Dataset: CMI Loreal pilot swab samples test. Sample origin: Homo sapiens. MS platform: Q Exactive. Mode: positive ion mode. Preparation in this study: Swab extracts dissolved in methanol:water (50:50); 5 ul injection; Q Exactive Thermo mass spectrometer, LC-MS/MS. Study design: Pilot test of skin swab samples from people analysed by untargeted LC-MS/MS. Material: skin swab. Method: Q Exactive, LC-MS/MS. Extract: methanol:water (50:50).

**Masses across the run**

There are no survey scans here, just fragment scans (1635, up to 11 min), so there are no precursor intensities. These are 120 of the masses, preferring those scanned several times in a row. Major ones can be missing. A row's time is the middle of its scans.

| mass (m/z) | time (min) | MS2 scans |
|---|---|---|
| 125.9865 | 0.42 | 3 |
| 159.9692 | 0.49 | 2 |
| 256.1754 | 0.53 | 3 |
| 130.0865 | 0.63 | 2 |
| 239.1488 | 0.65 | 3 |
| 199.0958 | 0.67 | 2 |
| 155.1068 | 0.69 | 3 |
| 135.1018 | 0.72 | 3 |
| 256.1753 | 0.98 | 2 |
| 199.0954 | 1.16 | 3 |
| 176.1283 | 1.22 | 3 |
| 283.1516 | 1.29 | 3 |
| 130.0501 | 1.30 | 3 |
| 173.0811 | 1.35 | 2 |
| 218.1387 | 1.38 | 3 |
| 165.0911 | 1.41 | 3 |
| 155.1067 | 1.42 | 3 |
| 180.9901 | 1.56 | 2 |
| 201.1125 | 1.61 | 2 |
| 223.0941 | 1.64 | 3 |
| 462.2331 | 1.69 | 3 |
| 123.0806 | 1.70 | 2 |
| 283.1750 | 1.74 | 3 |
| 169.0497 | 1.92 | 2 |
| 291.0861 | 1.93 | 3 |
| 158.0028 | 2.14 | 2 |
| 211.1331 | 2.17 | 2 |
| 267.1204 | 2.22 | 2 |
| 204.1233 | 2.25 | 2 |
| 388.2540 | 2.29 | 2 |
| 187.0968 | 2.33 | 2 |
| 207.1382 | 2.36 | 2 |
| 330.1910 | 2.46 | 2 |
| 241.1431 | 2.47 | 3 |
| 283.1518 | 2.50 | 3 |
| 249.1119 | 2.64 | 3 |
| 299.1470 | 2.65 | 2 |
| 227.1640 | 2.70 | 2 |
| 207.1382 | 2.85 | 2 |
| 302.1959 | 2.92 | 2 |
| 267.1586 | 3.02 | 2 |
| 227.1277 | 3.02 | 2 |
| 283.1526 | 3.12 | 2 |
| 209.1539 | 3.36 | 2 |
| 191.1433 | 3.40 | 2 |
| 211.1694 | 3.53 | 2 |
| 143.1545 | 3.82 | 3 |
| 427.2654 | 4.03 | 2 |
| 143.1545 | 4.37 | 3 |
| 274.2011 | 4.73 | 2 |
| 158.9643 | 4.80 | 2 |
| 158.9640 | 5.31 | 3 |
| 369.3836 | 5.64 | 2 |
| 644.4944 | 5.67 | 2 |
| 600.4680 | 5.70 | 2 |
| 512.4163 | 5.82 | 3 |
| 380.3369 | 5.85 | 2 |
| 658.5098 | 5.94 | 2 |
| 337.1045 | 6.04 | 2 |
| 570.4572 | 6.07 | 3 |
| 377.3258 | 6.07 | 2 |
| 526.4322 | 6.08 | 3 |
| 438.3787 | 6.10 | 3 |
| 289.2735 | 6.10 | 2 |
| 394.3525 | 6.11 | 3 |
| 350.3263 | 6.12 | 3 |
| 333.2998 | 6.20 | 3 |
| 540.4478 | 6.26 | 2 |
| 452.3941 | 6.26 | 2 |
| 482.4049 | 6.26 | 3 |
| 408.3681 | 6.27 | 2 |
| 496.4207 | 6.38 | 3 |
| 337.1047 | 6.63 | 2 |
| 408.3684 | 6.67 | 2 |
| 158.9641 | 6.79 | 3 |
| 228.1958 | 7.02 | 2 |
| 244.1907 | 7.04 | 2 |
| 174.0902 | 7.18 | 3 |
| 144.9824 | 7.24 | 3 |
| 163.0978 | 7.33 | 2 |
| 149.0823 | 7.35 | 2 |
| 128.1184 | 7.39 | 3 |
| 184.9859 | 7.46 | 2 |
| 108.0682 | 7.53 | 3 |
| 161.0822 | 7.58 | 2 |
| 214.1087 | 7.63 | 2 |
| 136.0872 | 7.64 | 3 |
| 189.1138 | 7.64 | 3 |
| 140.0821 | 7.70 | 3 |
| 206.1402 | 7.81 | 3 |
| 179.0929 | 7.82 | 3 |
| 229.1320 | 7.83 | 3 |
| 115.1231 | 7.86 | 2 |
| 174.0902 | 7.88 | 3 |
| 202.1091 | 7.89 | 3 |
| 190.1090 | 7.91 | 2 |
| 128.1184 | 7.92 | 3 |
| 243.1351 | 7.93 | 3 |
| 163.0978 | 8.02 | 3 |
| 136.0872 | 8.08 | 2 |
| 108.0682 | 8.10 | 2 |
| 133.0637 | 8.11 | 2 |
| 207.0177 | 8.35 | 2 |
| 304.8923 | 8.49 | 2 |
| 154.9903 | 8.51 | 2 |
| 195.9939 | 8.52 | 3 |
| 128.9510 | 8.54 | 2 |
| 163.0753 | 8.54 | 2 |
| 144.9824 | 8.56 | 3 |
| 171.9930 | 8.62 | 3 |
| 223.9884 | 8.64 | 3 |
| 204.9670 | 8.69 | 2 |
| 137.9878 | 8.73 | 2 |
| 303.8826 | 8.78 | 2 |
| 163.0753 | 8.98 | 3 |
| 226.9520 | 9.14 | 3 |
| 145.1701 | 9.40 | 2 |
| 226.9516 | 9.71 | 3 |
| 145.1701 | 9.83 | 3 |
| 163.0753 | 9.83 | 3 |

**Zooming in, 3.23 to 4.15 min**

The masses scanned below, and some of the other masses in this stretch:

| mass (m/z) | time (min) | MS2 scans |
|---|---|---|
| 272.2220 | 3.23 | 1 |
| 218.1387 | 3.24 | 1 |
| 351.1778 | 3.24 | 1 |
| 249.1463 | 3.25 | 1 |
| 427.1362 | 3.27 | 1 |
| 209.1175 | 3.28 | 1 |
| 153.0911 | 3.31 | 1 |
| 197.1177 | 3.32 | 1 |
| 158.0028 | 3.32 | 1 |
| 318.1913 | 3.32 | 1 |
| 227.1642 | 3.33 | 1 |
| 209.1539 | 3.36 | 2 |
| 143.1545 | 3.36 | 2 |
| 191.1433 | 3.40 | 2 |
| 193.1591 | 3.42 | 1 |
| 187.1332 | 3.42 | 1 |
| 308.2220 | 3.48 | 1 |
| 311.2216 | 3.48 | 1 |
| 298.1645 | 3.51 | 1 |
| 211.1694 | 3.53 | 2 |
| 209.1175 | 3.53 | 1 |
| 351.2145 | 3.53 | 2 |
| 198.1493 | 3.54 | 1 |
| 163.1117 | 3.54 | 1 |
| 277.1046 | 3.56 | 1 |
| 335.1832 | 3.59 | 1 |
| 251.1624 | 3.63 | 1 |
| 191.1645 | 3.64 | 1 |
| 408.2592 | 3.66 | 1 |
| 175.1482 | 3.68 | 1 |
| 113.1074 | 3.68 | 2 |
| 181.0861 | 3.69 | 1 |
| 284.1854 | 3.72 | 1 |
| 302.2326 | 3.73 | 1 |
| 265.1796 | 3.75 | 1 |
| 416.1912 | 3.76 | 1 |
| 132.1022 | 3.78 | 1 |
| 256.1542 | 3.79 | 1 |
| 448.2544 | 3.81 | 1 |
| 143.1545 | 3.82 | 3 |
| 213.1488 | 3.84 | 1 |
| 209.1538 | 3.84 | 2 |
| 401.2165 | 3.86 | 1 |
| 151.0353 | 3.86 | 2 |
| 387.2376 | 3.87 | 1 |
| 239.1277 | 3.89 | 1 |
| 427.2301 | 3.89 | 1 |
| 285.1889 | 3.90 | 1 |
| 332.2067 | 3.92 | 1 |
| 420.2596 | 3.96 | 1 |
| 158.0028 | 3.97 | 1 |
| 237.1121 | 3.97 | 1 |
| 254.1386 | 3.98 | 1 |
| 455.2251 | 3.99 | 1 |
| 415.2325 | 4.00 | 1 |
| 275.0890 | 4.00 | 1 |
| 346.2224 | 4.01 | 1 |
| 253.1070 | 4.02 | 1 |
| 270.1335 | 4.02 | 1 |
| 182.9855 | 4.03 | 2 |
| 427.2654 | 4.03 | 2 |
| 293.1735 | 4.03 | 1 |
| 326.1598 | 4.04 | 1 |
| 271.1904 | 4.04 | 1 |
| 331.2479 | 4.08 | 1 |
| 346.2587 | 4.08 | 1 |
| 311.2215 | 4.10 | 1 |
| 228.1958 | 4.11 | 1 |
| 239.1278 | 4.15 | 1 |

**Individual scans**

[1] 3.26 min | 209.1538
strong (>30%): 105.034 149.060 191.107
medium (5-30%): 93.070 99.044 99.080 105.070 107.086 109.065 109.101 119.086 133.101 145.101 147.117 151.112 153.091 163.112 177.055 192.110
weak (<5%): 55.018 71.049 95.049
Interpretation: Likely formula C13H20O2 ([M+H]+, ion C13H21O2+). Some main peaks are unassigned, so the spectrum may be mixed.

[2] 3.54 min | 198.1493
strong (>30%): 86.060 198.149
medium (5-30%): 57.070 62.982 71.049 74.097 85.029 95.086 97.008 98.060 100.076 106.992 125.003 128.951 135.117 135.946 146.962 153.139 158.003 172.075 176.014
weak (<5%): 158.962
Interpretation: Fragments with one fitting formula: 153.139 C9H17N2+, 135.117 C10H15+, 100.076 C5H10NO+, 98.060 C5H8NO+, 95.086 C7H11+, 86.060 C4H8NO+, 85.029 C4H5O2+, 74.097 C4H12N+, 71.049 C4H7O+, 57.070 C4H9+. Formula: undetermined. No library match.

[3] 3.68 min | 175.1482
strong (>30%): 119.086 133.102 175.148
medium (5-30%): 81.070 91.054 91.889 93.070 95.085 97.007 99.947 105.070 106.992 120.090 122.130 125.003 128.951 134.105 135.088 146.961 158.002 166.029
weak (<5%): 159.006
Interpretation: Composition C13H19+; not identified further. Confidence 1.00.
Annotated peaks: 175.148 C13H19+ (precursor); 133.102 C10H13+ (C3H6 lost); 119.086 C9H11+ (C4H8 lost); 105.070 C8H9+ (C5H10 lost); 95.085 C7H11+ (C6H8 lost); 93.070 C7H9+ (C6H10 lost); 91.054 C7H7+ (C6H12 lost); 81.070 C6H9+ (C7H10 lost)

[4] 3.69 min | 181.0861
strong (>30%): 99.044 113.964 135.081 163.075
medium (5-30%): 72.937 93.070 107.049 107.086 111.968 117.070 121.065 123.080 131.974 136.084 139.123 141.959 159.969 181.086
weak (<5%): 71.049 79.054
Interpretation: Composition C10H13O3+; not identified further. Confidence 0.99.
Annotated peaks: 181.086 C10H13O3+ (precursor); 163.075 C10H11O2+ (H2O lost); 135.081 C9H11O+ (CH2O2 lost); 123.080 C8H11O+ (C2H2O2 lost); 121.065 C8H9O+ (C2H4O2 lost); 117.070 C9H9+ (CH2O2 + H2O lost); 107.086 C8H11+ (C2H2O3 lost); 107.049 C7H7O+ (C3H6O2 lost); 99.044 C5H7O2+ (C5H6O lost); 93.070 C7H9+ (C3H4O3 lost); 79.054 C6H7+; 71.049 C4H7O+

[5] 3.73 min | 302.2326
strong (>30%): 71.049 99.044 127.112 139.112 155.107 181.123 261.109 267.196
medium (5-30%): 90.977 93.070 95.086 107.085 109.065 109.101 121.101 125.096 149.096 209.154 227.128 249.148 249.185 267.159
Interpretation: Likely formula C16H28O4 ([M+NH4]+, ion C16H32NO4+). Confidence 0.95.
Annotated peaks: 267.196 C16H27O3+ (H2O + NH3 lost); 249.185 C16H25O2+ (2 H2O + NH3 lost); 209.154 C13H21O2+; 155.107 C9H15O2+; 149.096 C10H13O+; 139.112 C9H15O+; 127.112 C8H15O+; 125.096 C8H13O+; 121.101 C9H13+; 109.101 C8H13+; 109.065 C7H9O+; 107.085 C8H11+; 99.044 C5H7O2+; 95.086 C7H11+; 93.070 C7H9+; 71.049 C4H7O+

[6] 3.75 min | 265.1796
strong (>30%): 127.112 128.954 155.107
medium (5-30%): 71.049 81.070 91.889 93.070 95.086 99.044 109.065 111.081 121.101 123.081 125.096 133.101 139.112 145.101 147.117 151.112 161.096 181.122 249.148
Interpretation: Composition C16H25O3+; not identified further. Confidence 0.94.
Annotated peaks: 249.148 C15H21O3+ (CH4 lost); 181.122 C11H17O2+ (C5H8O lost); 161.096 C11H13O+; 155.107 C9H15O2+; 151.112 C10H15O+; 147.117 C11H15+; 145.101 C11H13+; 139.112 C9H15O+; 133.101 C10H13+; 127.112 C8H15O+; 125.096 C8H13O+; 123.081 C8H11O+; 121.101 C9H13+; 111.081 C7H11O+; 109.065 C7H9O+; 99.044 C5H7O2+; 95.086 C7H11+; 93.070 C7H9+; 81.070 C6H9+; 71.049 C4H7O+

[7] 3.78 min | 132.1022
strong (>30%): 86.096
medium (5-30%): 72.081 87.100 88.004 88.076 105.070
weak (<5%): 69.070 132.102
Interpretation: Likely formula C6H13NO2 ([M+H]+, ion C6H14NO2+). Confidence 0.99.
Annotated peaks: 132.102 C6H14NO2+ (precursor); 88.076 C4H10NO+ (C2H4O lost); 86.096 C5H12N+ (CH2O2 lost); 72.081 C4H10N+ (C2H4O2 lost); 69.070 C5H9+ (CH5NO2 lost)
Candidates for C6H13NO2 [M+H]+, with the chance of each: Leucine, CC(C)CC(N)C(=O)O (0.35); Isoleucine, CCC(C)C(N)C(=O)O (0.05); not listed (0.60)

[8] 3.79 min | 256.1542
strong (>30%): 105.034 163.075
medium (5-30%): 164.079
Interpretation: Likely formula C13H18O4 ([M+NH4]+, ion C13H22NO4+). Confidence 0.97. Class: Benzene and substituted derivatives.
Annotated peaks: 163.075 C10H11O2+; 105.034 C7H5O+
Candidates for C13H18O4 [M+NH4]+, with the chance of each: 1-(2-hydroxypropoxy)propan-2-yl benzoate, CC(O)COCC(C)OC(=O)c1ccccc1 (0.13); 1-(1-hydroxypropan-2-yloxy)propan-2-yl benzoate, CC(CO)OCC(C)OC(=O)c1ccccc1 (0.10); 2-(2-hydroxypropoxy)propyl benzoate, CC(O)COC(C)COC(=O)c1ccccc1 (0.04); 2-(1-hydroxypropan-2-yloxy)propyl benzoate, CC(CO)OC(C)COC(=O)c1ccccc1 (0.03); not listed (0.70)

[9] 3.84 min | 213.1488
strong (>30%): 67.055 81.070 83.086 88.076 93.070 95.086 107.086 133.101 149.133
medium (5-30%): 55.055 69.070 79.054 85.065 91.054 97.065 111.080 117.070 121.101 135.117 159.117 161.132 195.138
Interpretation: Likely formula C12H20O3 ([M+H]+, ion C12H21O3+). Confidence 0.81.
Annotated peaks: 195.138 C12H19O2+ (H2O lost); 159.117 C12H15+ (3 H2O lost); 149.133 C11H17+ (CH2O2 + H2O lost); 135.117 C10H15+ (C2H6O3 lost); 133.101 C10H13+; 121.101 C9H13+ (C3H8O3 lost); 117.070 C9H9+; 111.080 C7H11O+; 107.086 C8H11+; 97.065 C6H9O+; 95.086 C7H11+; 93.070 C7H9+; 91.054 C7H7+; 85.065 C5H9O+; 83.086 C6H11+; 81.070 C6H9+; 79.054 C6H7+; 69.070 C5H9+; 67.055 C5H7+; 55.055 C4H7+

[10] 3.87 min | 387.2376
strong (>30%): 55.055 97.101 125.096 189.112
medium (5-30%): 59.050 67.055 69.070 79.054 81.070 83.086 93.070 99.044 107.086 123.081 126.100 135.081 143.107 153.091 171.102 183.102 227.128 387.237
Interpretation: Composition C20H35O7+; not identified further. Confidence 1.00.
Annotated peaks: 387.237 C20H35O7+ (precursor); 227.128 C12H19O4+; 189.112 C9H17O4+; 183.102 C10H15O3+; 171.102 C9H15O3+; 153.091 C9H13O2+; 143.107 C8H15O2+; 135.081 C9H11O+; 125.096 C8H13O+; 123.081 C8H11O+; 107.086 C8H11+; 99.044 C5H7O2+; 97.101 C7H13+; 93.070 C7H9+; 83.086 C6H11+; 81.070 C6H9+; 79.054 C6H7+; 69.070 C5H9+; 67.055 C5H7+; 59.050 C3H7O+; 55.055 C4H7+

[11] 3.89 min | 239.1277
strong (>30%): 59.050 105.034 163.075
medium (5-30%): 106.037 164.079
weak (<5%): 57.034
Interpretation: Likely formula C13H18O4 ([M+H]+, ion C13H19O4+). Confidence 0.99. Class: Benzene and substituted derivatives.
Annotated peaks: 163.075 C10H11O2+ (C3H8O2 lost); 105.034 C7H5O+; 59.050 C3H7O+; 57.034 C3H5O+
Candidates for C13H18O4 [M+H]+, with the chance of each: 1-(1-hydroxypropan-2-yloxy)propan-2-yl benzoate, CC(CO)OCC(C)OC(=O)c1ccccc1 (0.05); 3-(3-hydroxypropoxy)propyl benzoate, O=C(OCCCOCCCO)c1ccccc1 (0.04); 1-(2-hydroxypropoxy)propan-2-yl benzoate, CC(O)COCC(C)OC(=O)c1ccccc1 (0.03); not listed (0.88)

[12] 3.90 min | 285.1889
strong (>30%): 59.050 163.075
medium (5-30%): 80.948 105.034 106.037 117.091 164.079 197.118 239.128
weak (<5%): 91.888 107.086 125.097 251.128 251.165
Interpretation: Tentative composition C15H26NO4+. The selected precursor is its M+1 isotope peak.

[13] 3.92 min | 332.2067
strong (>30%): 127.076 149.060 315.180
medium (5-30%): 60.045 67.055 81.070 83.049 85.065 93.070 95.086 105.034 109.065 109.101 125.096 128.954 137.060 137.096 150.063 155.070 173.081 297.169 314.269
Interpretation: Composition C16H30NO6+; not identified further. Confidence 0.98.
Annotated peaks: 315.180 C16H27O6+ (NH3 lost); 297.169 C16H25O5+ (H2O + NH3 lost); 173.081 C8H13O4+; 155.070 C8H11O3+; 149.060 C9H9O2+; 137.096 C9H13O+; 137.060 C8H9O2+; 127.076 C7H11O2+; 125.096 C8H13O+; 109.101 C8H13+; 109.065 C7H9O+; 105.034 C7H5O+; 95.086 C7H11+; 93.070 C7H9+; 85.065 C5H9O+; 83.049 C5H7O+; 81.070 C6H9+; 67.055 C5H7+

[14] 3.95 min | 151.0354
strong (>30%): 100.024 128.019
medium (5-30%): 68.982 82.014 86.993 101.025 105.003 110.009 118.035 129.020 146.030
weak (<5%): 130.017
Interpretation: Reads as magnesium adduct ion (MgC5H7N2O2+). Confidence 0.79.

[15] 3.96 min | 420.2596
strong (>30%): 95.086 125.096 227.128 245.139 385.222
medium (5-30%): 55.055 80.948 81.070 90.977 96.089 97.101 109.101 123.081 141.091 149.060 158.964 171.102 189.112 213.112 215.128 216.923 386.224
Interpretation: Tentative composition C20H38NO8+.
Annotated peaks: 385.222 C20H33O7+ (H2O + NH3 lost); 245.139 C12H21O5+; 227.128 C12H19O4+; 215.128 C11H19O4+; 213.112 C11H17O4+; 189.112 C9H17O4+; 171.102 C9H15O3+; 149.060 C9H9O2+; 141.091 C8H13O2+; 125.096 C8H13O+; 123.081 C8H11O+; 109.101 C8H13+; 97.101 C7H13+; 95.086 C7H11+; 81.070 C6H9+; 55.055 C4H7+

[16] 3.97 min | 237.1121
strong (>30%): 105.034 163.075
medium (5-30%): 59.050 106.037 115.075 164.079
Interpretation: Likely formula C13H16O4 ([M+H]+, ion C13H17O4+). Confidence 0.98.
Annotated peaks: 163.075 C10H11O2+ (C3H6O2 lost); 115.075 C6H11O2+; 105.034 C7H5O+; 59.050 C3H7O+

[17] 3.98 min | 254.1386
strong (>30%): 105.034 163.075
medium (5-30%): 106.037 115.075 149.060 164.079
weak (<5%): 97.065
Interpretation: Elutes with scan 16, and the two masses fit one molecule, C13H16O4, as [M+H]+ there and [M+NH4]+ here. So this ion is probably C13H20NO4+.
Annotated peaks: 163.075 C10H11O2+ (C3H9NO2 lost); 149.060 C9H9O2+; 115.075 C6H11O2+; 105.034 C7H5O+; 97.065 C6H9O+

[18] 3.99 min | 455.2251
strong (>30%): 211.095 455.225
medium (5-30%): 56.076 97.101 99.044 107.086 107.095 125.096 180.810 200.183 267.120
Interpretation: Tentative composition C21H36NaO9+. Confidence 0.73.
Annotated peaks: 455.225 C21H36NaO9+ (precursor); 267.120 C12H20NaO5+; 211.095 C9H16NaO4+; 125.096 C8H13O+; 107.086 C8H11+; 99.044 C5H7O2+; 97.101 C7H13+

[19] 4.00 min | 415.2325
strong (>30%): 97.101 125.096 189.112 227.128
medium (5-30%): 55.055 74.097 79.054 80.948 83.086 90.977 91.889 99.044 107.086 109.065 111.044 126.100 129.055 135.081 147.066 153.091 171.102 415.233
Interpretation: Composition C21H35O8+; not identified further. Confidence 0.94.
Annotated peaks: 415.233 C21H35O8+ (precursor); 227.128 C12H19O4+; 189.112 C9H17O4+; 171.102 C9H15O3+; 153.091 C9H13O2+; 147.066 C6H11O4+; 135.081 C9H11O+; 129.055 C6H9O3+; 125.096 C8H13O+; 111.044 C6H7O2+; 109.065 C7H9O+; 107.086 C8H11+; 99.044 C5H7O2+; 97.101 C7H13+; 83.086 C6H11+; 79.054 C6H7+; 55.055 C4H7+

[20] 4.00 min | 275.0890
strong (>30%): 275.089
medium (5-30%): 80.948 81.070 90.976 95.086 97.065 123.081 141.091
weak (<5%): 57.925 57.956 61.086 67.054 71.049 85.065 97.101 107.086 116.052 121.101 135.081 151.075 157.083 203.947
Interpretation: Likely formula C13H16O5 ([M+Na]+, ion C13H16NaO5+). A better scan would help confirm this. Confidence 0.75.
Annotated peaks: 275.089 C13H16NaO5+ (precursor); 151.075 C9H11O2+; 141.091 C8H13O2+; 135.081 C9H11O+; 123.081 C8H11O+; 121.101 C9H13+; 107.086 C8H11+; 97.101 C7H13+; 97.065 C6H9O+; 95.086 C7H11+; 85.065 C5H9O+; 81.070 C6H9+; 71.049 C4H7O+; 67.054 C5H7+

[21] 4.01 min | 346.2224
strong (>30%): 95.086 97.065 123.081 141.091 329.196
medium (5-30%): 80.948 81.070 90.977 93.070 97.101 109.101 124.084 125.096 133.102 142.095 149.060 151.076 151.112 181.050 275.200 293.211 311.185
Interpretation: Likely formula C17H28O6 ([M+NH4]+, ion C17H32NO6+). Confidence 0.89.
Annotated peaks: 329.196 C17H29O6+ (NH3 lost); 311.185 C17H27O5+ (H2O + NH3 lost); 181.050 C9H9O4+; 151.112 C10H15O+; 151.076 C9H11O2+; 149.060 C9H9O2+; 141.091 C8H13O2+; 133.102 C10H13+; 125.096 C8H13O+; 123.081 C8H11O+; 109.101 C8H13+; 97.101 C7H13+; 97.065 C6H9O+; 95.086 C7H11+; 93.070 C7H9+; 81.070 C6H9+

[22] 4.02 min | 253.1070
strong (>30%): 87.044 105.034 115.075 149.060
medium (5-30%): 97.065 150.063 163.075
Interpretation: Comes out with scan 20, and the two masses fit one molecule, C13H16O5, as [M+Na]+ there and [M+H]+ here. That would make the ion C13H17O5+.
Annotated peaks: 163.075 C10H11O2+ (C3H6O3 lost); 149.060 C9H9O2+; 115.075 C6H11O2+; 105.034 C7H5O+; 97.065 C6H9O+; 87.044 C4H7O2+

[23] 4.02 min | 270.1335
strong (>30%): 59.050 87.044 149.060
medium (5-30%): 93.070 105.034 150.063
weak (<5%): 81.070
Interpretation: Appears at about the same time as scan 20, and together they fit one molecule, C13H16O5, as [M+Na]+ there and [M+NH4]+ here. The ion is then C13H20NO5+.
Annotated peaks: 149.060 C9H9O2+; 105.034 C7H5O+; 93.070 C7H9+; 87.044 C4H7O2+; 81.070 C6H9+; 59.050 C3H7O+

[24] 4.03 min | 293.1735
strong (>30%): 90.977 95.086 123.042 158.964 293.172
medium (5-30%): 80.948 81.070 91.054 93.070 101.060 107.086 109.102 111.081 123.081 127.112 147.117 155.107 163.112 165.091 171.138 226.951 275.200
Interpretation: Tentative composition C17H25O4+. Another ion of the same compound would help confirm this. Confidence 0.65.
Annotated peaks: 293.172 C17H25O4+ (precursor); 171.138 C10H19O2+; 165.091 C10H13O2+; 163.112 C11H15O+; 155.107 C9H15O2+; 147.117 C11H15+; 127.112 C8H15O+; 123.081 C8H11O+; 111.081 C7H11O+; 109.102 C8H13+; 107.086 C8H11+; 101.060 C5H9O2+; 95.086 C7H11+; 93.070 C7H9+; 91.054 C7H7+; 81.070 C6H9+

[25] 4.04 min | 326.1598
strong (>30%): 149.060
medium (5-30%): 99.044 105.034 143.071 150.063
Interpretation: Likely formula C16H20O6 ([M+NH4]+, ion C16H24NO6+). Confidence 0.96. Class: Benzene and substituted derivatives.
Annotated peaks: 149.060 C9H9O2+; 143.071 C7H11O3+; 105.034 C7H5O+; 99.044 C5H7O2+
Candidates for C16H20O6 [M+NH4]+, with the chance of each: CC(=O)CCC(=O)OCCOCCOC(=O)c1ccccc1 (in silico) (0.20); not listed (0.80)

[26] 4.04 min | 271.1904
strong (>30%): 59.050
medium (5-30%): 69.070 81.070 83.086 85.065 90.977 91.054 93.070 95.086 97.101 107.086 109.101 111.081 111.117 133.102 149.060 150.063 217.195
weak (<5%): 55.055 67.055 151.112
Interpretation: Likely formula C15H26O4 ([M+H]+, ion C15H27O4+). Confidence 0.89.
Annotated peaks: 151.112 C10H15O+; 149.060 C9H9O2+; 133.102 C10H13+; 111.117 C8H15+; 111.081 C7H11O+; 109.101 C8H13+; 107.086 C8H11+; 97.101 C7H13+; 95.086 C7H11+; 93.070 C7H9+; 91.054 C7H7+; 85.065 C5H9O+; 83.086 C6H11+; 81.070 C6H9+; 69.070 C5H9+; 67.055 C5H7+; 59.050 C3H7O+; 55.055 C4H7+

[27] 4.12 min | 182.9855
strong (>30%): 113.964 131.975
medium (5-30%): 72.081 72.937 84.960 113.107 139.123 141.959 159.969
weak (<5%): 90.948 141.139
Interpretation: Likely inorganic or metal-containing ion. Confidence 0.80.

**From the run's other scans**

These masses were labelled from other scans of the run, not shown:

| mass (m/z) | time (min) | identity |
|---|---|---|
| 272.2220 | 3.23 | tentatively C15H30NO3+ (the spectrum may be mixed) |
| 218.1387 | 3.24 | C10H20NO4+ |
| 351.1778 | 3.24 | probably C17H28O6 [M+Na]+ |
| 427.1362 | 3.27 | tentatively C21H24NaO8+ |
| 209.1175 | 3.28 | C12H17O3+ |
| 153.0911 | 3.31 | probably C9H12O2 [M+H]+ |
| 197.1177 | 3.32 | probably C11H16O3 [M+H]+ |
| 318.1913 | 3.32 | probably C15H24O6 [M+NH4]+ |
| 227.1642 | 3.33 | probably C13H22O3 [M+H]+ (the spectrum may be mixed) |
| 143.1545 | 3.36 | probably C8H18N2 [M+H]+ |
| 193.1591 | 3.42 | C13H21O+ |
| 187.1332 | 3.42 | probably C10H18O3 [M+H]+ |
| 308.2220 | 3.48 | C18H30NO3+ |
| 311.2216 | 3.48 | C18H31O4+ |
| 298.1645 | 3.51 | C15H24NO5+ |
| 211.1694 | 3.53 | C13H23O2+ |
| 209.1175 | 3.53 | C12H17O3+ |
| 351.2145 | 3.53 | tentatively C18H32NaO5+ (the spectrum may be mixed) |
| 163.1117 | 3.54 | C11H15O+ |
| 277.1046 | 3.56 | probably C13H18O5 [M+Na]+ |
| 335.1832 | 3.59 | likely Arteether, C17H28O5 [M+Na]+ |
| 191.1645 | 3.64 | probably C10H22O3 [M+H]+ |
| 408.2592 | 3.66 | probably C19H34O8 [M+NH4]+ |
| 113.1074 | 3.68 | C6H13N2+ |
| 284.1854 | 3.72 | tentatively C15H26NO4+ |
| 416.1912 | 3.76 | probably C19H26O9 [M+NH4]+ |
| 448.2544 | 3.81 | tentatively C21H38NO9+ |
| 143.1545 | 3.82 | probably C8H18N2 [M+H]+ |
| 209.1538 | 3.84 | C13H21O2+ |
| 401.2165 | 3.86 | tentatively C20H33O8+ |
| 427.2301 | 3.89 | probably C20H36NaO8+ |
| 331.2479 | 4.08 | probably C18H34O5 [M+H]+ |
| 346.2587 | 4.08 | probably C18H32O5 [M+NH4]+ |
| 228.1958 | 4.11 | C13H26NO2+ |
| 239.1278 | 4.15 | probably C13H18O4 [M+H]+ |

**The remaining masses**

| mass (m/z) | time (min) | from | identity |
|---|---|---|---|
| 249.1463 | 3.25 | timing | probably [M+Na]+ of the molecule that gives 227.1642 (C13H22O3) |
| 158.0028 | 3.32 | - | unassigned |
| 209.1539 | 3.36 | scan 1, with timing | probably [M+H-H2O]+ of the molecule that gives 227.1642 (C13H22O3) |
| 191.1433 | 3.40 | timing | probably [M+H-2H2O]+ of the molecule that gives 227.1642 (C13H22O3) |
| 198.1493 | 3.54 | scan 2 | unassigned |
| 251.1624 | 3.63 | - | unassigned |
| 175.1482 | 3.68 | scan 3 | C13H19+ |
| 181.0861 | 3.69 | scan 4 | C10H13O3+ |
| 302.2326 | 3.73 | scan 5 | probably C16H28O4 [M+NH4]+ |
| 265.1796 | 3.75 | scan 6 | C16H25O3+ |
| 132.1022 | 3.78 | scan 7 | probably C6H13NO2 [M+H]+ |
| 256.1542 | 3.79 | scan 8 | probably C13H18O4 [M+NH4]+ |
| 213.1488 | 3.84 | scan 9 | probably C12H20O3 [M+H]+ |
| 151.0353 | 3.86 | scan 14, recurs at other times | probably a magnesium adduct ion (perhaps background, or a peak's tail) |
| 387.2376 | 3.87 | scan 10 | C20H35O7+ |
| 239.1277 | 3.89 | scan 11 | probably C13H18O4 [M+H]+ |
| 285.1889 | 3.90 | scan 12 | perhaps an isotope peak of C15H26NO4+ |
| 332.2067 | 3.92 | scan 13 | C16H30NO6+ |
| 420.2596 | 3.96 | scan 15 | tentatively C20H38NO8+ |
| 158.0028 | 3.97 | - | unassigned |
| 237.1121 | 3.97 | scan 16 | probably C13H16O4 [M+H]+ |
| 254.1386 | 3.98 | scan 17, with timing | probably [M+NH4]+ of the molecule that gives 237.1121 (C13H16O4) |
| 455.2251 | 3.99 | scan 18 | tentatively C21H36NaO9+ |
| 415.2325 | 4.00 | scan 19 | C21H35O8+ |
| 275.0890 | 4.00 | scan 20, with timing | probably [M+Na]+ of the molecule that gives 253.1070 (C13H16O5) |
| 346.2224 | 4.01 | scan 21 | probably C17H28O6 [M+NH4]+ |
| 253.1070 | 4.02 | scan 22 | probably C13H16O5 [M+H]+ |
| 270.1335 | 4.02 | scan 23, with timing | probably [M+NH4]+ of the molecule that gives 253.1070 (C13H16O5) |
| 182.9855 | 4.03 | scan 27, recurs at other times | probably an inorganic or metal-containing ion (perhaps background, or a peak's tail) |
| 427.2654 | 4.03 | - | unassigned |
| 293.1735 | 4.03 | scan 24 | tentatively C17H25O4+ |
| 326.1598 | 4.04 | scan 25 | probably C16H20O6 [M+NH4]+ |
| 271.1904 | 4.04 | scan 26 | probably C15H26O4 [M+H]+ |
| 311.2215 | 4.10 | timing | probably [M+H-H2O]+ of the molecule that gives 346.2587 (C18H32O5) |

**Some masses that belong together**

- At 3.33 min, 4 masses probably come from one molecule, C13H22O3: 227.1642 [M+H]+, 249.1463 [M+Na]+, 209.1539 [M+H-H2O]+ and 191.1433 [M+H-2H2O]+.
- At 3.97 min, 2 masses probably come from one molecule, C13H16O4: 237.1121 [M+H]+ and 254.1386 [M+NH4]+.
- At 4.02 min, 3 masses probably come from one molecule, C13H16O5: 253.1070 [M+H]+, 275.0890 [M+Na]+ and 270.1335 [M+NH4]+.
- At 4.08 min, 2 masses probably come from one molecule, C18H32O5: 346.2587 [M+NH4]+ and 311.2215 [M+H-H2O]+.